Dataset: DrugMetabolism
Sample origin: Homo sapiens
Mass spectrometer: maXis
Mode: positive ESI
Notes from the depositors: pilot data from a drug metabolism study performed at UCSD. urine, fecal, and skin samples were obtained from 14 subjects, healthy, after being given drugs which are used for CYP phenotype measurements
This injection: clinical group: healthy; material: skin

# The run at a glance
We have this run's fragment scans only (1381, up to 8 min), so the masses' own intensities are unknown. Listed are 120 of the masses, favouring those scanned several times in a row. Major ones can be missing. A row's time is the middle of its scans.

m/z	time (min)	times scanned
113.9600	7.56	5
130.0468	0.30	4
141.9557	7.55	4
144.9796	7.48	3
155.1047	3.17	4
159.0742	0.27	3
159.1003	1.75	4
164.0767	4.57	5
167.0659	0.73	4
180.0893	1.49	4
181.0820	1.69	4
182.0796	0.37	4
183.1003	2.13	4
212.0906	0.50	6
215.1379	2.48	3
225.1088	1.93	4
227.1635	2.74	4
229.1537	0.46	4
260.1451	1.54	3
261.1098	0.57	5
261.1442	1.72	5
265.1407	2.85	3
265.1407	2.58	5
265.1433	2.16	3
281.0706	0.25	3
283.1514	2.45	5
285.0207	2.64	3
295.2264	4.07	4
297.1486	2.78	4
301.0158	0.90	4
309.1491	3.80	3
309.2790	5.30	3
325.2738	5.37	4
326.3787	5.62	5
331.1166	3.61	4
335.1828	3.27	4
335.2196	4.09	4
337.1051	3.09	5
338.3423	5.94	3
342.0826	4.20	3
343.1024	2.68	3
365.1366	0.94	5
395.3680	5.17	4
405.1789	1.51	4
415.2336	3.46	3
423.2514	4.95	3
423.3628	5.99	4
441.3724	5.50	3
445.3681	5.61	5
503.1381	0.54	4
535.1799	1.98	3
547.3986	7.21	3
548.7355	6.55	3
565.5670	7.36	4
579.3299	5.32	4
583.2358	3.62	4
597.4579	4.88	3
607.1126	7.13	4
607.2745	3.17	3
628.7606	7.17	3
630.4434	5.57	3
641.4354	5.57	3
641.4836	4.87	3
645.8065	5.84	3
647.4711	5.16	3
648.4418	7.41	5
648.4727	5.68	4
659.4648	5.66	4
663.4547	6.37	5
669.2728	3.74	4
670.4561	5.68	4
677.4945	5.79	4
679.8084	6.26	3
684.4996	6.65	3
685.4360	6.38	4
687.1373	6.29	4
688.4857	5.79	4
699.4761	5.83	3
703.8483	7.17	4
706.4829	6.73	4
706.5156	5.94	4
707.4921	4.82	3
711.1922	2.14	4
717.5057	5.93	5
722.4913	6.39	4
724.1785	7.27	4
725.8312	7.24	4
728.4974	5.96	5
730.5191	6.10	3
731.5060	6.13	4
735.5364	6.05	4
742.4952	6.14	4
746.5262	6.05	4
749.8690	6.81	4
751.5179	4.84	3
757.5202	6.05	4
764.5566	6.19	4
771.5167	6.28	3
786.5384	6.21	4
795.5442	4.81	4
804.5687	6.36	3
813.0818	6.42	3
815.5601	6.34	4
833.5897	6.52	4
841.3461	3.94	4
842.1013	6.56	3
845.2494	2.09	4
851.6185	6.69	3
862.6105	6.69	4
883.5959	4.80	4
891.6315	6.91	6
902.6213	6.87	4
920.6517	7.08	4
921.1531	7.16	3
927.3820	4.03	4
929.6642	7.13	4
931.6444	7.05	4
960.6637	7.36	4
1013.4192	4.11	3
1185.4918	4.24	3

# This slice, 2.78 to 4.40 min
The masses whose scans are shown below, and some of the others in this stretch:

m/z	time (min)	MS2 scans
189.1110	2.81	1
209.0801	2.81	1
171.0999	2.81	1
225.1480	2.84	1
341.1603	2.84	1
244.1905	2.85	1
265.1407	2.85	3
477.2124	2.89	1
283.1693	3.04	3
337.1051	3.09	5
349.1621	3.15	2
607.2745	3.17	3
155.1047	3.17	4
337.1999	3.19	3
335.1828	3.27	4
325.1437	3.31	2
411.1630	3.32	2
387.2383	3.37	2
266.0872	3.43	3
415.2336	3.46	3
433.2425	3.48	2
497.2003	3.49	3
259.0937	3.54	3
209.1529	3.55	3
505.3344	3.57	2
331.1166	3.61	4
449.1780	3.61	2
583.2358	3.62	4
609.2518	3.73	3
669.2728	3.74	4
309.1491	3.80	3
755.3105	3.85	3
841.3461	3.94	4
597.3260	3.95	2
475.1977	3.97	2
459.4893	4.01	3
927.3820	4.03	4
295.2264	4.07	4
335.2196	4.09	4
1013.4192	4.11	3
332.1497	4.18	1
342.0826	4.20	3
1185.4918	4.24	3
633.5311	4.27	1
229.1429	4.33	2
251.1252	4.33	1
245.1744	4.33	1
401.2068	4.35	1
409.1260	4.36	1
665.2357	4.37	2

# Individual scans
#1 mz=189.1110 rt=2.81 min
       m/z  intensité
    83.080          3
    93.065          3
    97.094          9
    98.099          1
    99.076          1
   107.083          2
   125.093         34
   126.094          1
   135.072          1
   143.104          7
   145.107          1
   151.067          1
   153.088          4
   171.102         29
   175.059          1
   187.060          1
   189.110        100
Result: Tentatively Azelaic acid, O=C(O)CCCCCCCC(=O)O (C9H16O4, [M+H]+).

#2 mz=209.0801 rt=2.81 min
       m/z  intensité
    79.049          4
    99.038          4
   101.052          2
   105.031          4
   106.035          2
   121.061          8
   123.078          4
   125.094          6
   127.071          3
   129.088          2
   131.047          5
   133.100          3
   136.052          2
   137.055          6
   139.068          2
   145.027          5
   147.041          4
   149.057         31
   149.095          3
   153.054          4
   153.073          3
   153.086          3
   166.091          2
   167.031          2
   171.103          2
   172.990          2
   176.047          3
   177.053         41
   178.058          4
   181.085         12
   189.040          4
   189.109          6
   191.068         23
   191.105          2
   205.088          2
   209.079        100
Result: Ion formula C11H13O4+; adduct and structure open. Estimated probability 0.99.
Annotated peaks: 125.094: C8H13O+ (loss of C3O3) | 131.047: C9H7O+ (loss of C2H6O3) | 145.027: C9H5O2+ | 149.057: C9H9O2+ (loss of C2H4O2) | 153.054: C8H9O3+ (loss of C3H4O) | 177.053: C10H9O3+ (loss of CH4O) | 181.085: C10H13O3+ (loss of CO) | 191.068: C11H11O3+ (loss of H2O) | 209.079: precursor
Possible structures for C11H12O4 [M+H]+ (probability): Sinapaldehyde, COc1cc(C=CC=O)cc(OC)c1O (22%) | COC(=O)C1=CC2OC1(C)C1(CC1)C2=O (6%) | COC(=O)C1=COC2OCC3=CCC1C32 (4%) | none of these (68%)

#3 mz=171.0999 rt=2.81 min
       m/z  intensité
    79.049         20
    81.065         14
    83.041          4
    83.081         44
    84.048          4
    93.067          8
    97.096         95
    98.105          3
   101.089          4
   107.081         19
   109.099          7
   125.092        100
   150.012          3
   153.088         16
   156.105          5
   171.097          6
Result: Comes out with scan 1, and the two masses fit one molecule, C9H16O4, as [M+H]+ there and [M+H-H2O]+ here. So this ion is probably C9H15O3+.

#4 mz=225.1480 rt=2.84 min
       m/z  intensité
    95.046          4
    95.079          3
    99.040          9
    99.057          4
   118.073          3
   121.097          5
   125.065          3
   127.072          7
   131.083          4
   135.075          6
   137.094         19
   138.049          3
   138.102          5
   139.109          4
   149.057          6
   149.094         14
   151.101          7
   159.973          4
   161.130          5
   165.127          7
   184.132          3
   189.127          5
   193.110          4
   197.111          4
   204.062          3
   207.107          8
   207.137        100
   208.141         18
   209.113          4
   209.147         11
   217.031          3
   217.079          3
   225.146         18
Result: C13H21O3+; most likely C13H20O3 as [M+H]+. No structure assigned. Estimated probability 0.80.
Annotated peaks: 165.127: C11H17O+ (loss of C2H4O2) | 189.127: C13H17O+ (loss of 2 H2O) | 207.137: C13H19O2+ (loss of H2O) | 225.146: precursor

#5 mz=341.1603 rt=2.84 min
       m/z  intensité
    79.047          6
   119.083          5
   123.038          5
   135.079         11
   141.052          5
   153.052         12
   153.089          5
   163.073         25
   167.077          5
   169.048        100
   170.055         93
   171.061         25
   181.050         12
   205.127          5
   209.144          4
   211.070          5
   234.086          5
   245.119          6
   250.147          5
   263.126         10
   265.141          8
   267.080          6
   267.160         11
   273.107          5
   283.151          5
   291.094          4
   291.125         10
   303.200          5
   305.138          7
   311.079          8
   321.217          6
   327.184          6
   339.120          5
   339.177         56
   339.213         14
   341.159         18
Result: C17H25O7+; most likely C17H24O7 as [M+H]+. No structure assigned. Estimated probability 0.82.
Annotated peaks: 135.079: C9H11O+ | 153.089: C9H13O2+ | 163.073: C10H11O2+ | 169.048: C8H9O4+ | 181.050: C9H9O4+ | 263.126: C15H19O4+ (loss of C2H6O3) | 265.141: C15H21O4+ (loss of C2H4O3) | 267.160: C15H23O4+ (loss of C2H2O3) | 283.151: C15H23O5+ (loss of C2H2O2) | 305.138: C17H21O5+ (loss of 2 H2O) | 341.159: precursor

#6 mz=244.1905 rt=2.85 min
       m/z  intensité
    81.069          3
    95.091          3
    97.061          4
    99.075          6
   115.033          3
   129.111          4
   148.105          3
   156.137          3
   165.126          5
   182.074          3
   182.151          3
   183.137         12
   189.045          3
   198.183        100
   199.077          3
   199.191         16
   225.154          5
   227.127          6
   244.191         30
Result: C13H26NO3+; most likely C13H25NO3 as [M+H]+. No structure assigned. Estimated probability 0.75.
Annotated peaks: 165.126: C11H17O+ | 183.137: C11H19O2+ (loss of C2H7NO) | 198.183: C12H24NO+ (loss of CH2O2) | 244.191: precursor

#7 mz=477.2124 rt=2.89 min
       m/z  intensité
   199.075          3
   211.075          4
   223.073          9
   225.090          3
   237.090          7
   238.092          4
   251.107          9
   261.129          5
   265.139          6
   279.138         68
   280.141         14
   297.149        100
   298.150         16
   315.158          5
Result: C25H33O9+; most likely C25H32O9 as [M+H]+. No structure assigned. Estimated probability 0.97.
Annotated peaks: 211.075: C14H11O2+ | 223.073: C15H11O2+ | 237.090: C16H13O2+ | 251.107: C17H15O2+ | 261.129: C19H17O+ | 279.138: C19H19O2+ | 297.149: C19H21O3+ | 315.158: C19H23O4+

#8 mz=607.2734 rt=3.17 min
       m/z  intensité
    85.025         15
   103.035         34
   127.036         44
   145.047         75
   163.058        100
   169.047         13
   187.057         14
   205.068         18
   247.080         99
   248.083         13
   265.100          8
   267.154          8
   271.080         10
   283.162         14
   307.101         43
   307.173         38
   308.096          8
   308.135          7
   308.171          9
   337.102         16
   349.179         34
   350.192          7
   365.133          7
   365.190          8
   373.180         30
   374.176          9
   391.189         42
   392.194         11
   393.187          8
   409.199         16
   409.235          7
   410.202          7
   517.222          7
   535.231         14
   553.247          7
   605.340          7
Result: C31H43O12+; most likely C31H42O12 as [M+H]+. No structure assigned. Estimated probability 0.93.
Annotated peaks: 145.047: C6H9O4+ | 163.058: C6H11O5+ | 169.047: C8H9O4+ | 205.068: C8H13O6+ | 247.080: C10H15O7+ | 265.100: C21H13+ | 271.080: C12H15O7+ | 307.101: C12H19O9+ | 307.173: C14H27O7+ | 349.179: C23H25O3+ | 373.180: C18H29O8+ | 393.187: C21H29O7+ | 409.199: C25H29O5+ | 409.235: C26H33O4+ | 535.231: C31H35O8+

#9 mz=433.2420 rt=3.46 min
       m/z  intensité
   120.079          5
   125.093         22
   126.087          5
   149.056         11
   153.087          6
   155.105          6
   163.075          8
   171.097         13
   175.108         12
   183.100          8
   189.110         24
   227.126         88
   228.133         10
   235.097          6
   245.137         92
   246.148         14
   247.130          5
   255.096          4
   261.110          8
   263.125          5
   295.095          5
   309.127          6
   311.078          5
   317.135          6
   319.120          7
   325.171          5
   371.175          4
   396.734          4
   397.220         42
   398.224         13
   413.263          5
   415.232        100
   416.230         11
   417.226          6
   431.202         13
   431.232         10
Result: Ion formula probably C21H37O9+.
Annotated peaks: 155.105: C9H15O2+ | 163.075: C10H11O2+ | 183.100: C10H15O3+ | 189.110: C9H17O4+ | 227.126: C12H19O4+ | 235.097: C13H15O4+ | 245.137: C12H21O5+ | 317.135: C18H21O5+ | 397.220: C21H33O7+ (loss of 2 H2O) | 415.232: C21H35O8+ (loss of H2O)

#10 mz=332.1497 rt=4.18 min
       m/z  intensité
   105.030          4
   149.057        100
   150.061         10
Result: Diethylene glycol dibenzoate, O=C(OCCOCCOC(=O)c1ccccc1)c1ccccc1; C18H18O5, [M+NH4]+. No standard was run. Estimated probability 0.97.
Annotated peaks: 149.057: C9H9O2+
Possible structures for C18H18O5 [M+NH4]+ (probability): Diethylene glycol dibenzoate, O=C(OCCOCCOC(=O)c1ccccc1)c1ccccc1 (97%) | none of these (3%)

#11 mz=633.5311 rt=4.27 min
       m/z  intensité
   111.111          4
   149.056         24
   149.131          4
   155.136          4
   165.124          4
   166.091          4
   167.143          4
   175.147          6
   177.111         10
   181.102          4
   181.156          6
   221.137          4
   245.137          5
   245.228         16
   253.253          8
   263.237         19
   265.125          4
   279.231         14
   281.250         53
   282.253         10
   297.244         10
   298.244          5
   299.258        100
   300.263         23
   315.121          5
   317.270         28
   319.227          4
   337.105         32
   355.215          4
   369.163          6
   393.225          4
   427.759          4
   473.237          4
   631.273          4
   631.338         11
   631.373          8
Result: Ion formula C36H73O8+; adduct and structure open. Estimated probability 1.00. Likely class: Fatty Acyls.
Annotated peaks: 167.143: C11H19O+ | 175.147: C13H19+ | 181.102: C14H13+ | 181.156: C12H21O+ | 245.137: C12H21O5+ | 245.228: C18H29+ | 253.253: C17H33O+ | 263.237: C18H31O+ | 265.125: C11H21O7+ | 279.231: C18H31O2+ | 297.244: C18H33O3+ | 299.258: C18H35O3+ | 317.270: C18H37O4+ | 319.227: C20H31O3+

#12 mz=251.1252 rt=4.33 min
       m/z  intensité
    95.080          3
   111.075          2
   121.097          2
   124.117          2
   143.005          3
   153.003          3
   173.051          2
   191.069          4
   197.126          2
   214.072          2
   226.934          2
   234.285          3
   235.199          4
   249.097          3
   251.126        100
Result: Ion formula probably C12H20NaO4+. A better scan would help confirm this.

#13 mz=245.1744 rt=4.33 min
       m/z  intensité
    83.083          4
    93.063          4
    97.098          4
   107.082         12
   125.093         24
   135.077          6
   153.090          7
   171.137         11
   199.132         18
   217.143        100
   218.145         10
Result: Tentatively Diethyl azelate, CCOC(=O)CCCCCCCC(=O)OCC (C13H24O4, [M+H]+). A better scan would help confirm this. Estimated probability 0.65.
Annotated peaks: 171.137: C10H19O2+ (loss of C3H6O2) | 199.132: C11H19O3+ (loss of C2H6O) | 217.143: C11H21O4+ (loss of C2H4)
Possible structures for C13H24O4 [M+H]+ (probability): Diethyl azelate, CCOC(=O)CCCCCCCC(=O)OCC (65%) | none of these (35%)

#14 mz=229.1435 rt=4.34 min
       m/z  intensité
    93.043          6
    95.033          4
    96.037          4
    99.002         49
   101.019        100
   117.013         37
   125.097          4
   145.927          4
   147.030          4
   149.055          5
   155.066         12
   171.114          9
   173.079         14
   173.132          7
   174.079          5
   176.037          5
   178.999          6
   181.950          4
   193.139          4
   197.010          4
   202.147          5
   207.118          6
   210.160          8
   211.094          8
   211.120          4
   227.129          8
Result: Ion formula C12H21O4+; adduct and structure open. A better scan would help confirm this. Much of the strong signal is not assigned to this ion.

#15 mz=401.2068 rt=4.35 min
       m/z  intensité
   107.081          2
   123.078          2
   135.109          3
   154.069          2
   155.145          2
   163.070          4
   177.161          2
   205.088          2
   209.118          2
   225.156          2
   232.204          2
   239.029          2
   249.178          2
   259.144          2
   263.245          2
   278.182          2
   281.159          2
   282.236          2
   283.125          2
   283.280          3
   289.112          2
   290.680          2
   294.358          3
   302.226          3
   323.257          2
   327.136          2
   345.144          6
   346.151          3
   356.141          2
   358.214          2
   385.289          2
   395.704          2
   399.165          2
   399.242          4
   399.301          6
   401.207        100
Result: Neutral losses: C4H8 to 345.144.

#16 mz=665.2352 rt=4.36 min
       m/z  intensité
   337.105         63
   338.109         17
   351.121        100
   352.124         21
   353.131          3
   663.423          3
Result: Tentative formulas, best first: C37H38NaO10+, score 0.18; C39H37O10+, score 0.17.

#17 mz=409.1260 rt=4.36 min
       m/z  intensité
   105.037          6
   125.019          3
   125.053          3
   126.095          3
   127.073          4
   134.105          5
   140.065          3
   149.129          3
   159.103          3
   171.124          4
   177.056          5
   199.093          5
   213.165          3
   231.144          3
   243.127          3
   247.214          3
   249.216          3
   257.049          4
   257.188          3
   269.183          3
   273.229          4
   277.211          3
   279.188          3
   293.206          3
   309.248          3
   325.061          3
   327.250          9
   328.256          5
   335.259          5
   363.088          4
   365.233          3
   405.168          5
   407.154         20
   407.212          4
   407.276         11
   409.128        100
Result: Ion formula probably C21H22NaO7+.

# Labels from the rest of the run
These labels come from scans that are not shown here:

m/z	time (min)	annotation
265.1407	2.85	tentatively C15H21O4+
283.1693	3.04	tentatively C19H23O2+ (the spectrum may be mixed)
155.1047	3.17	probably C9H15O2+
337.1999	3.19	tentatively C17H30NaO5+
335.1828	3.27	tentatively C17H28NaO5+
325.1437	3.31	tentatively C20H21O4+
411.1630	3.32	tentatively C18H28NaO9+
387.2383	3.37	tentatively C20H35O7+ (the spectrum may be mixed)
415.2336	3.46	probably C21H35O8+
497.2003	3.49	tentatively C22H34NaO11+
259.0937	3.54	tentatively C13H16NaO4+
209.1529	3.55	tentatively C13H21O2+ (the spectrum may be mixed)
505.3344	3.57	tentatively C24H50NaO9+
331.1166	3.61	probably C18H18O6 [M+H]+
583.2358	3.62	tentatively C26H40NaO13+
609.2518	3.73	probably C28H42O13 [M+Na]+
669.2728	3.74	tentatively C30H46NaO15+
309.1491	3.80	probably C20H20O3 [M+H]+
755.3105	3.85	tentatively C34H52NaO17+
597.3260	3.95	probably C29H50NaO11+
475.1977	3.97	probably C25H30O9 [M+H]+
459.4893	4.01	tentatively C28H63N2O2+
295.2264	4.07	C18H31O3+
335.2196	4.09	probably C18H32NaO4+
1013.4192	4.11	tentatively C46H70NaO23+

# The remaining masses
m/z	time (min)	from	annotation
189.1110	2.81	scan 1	tentatively Azelaic acid, C9H16O4 [M+H]+
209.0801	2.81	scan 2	C11H13O4+
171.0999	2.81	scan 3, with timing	probably [M+H-H2O]+ of the molecule that gives 189.1110 (tentatively Azelaic acid)
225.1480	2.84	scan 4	probably C13H20O3 [M+H]+
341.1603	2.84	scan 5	probably C17H24O7 [M+H]+
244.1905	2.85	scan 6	probably C13H25NO3 [M+H]+
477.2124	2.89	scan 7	probably C25H32O9 [M+H]+
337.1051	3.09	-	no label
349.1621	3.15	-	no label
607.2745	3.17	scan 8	probably C31H42O12 [M+H]+
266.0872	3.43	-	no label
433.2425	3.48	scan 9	tentatively C21H37O9+
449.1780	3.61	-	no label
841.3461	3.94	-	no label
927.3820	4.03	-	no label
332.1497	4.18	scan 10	Diethylene glycol dibenzoate, C18H18O5 [M+NH4]+, usually a lab contaminant
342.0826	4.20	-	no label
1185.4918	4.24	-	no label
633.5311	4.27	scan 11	C36H73O8+
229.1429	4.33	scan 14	probably C12H21O4+ (the spectrum may be mixed)
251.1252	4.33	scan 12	tentatively C12H20NaO4+
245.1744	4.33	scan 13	tentatively Diethyl azelate, C13H24O4 [M+H]+, usually a lab contaminant
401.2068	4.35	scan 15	no label
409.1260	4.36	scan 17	tentatively C21H22NaO7+
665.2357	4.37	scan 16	no label

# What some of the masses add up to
- At 2.81 min, 2 masses probably come from one molecule, tentatively Azelaic acid (C9H16O4): 189.1110 [M+H]+ and 171.0999 [M+H-H2O]+.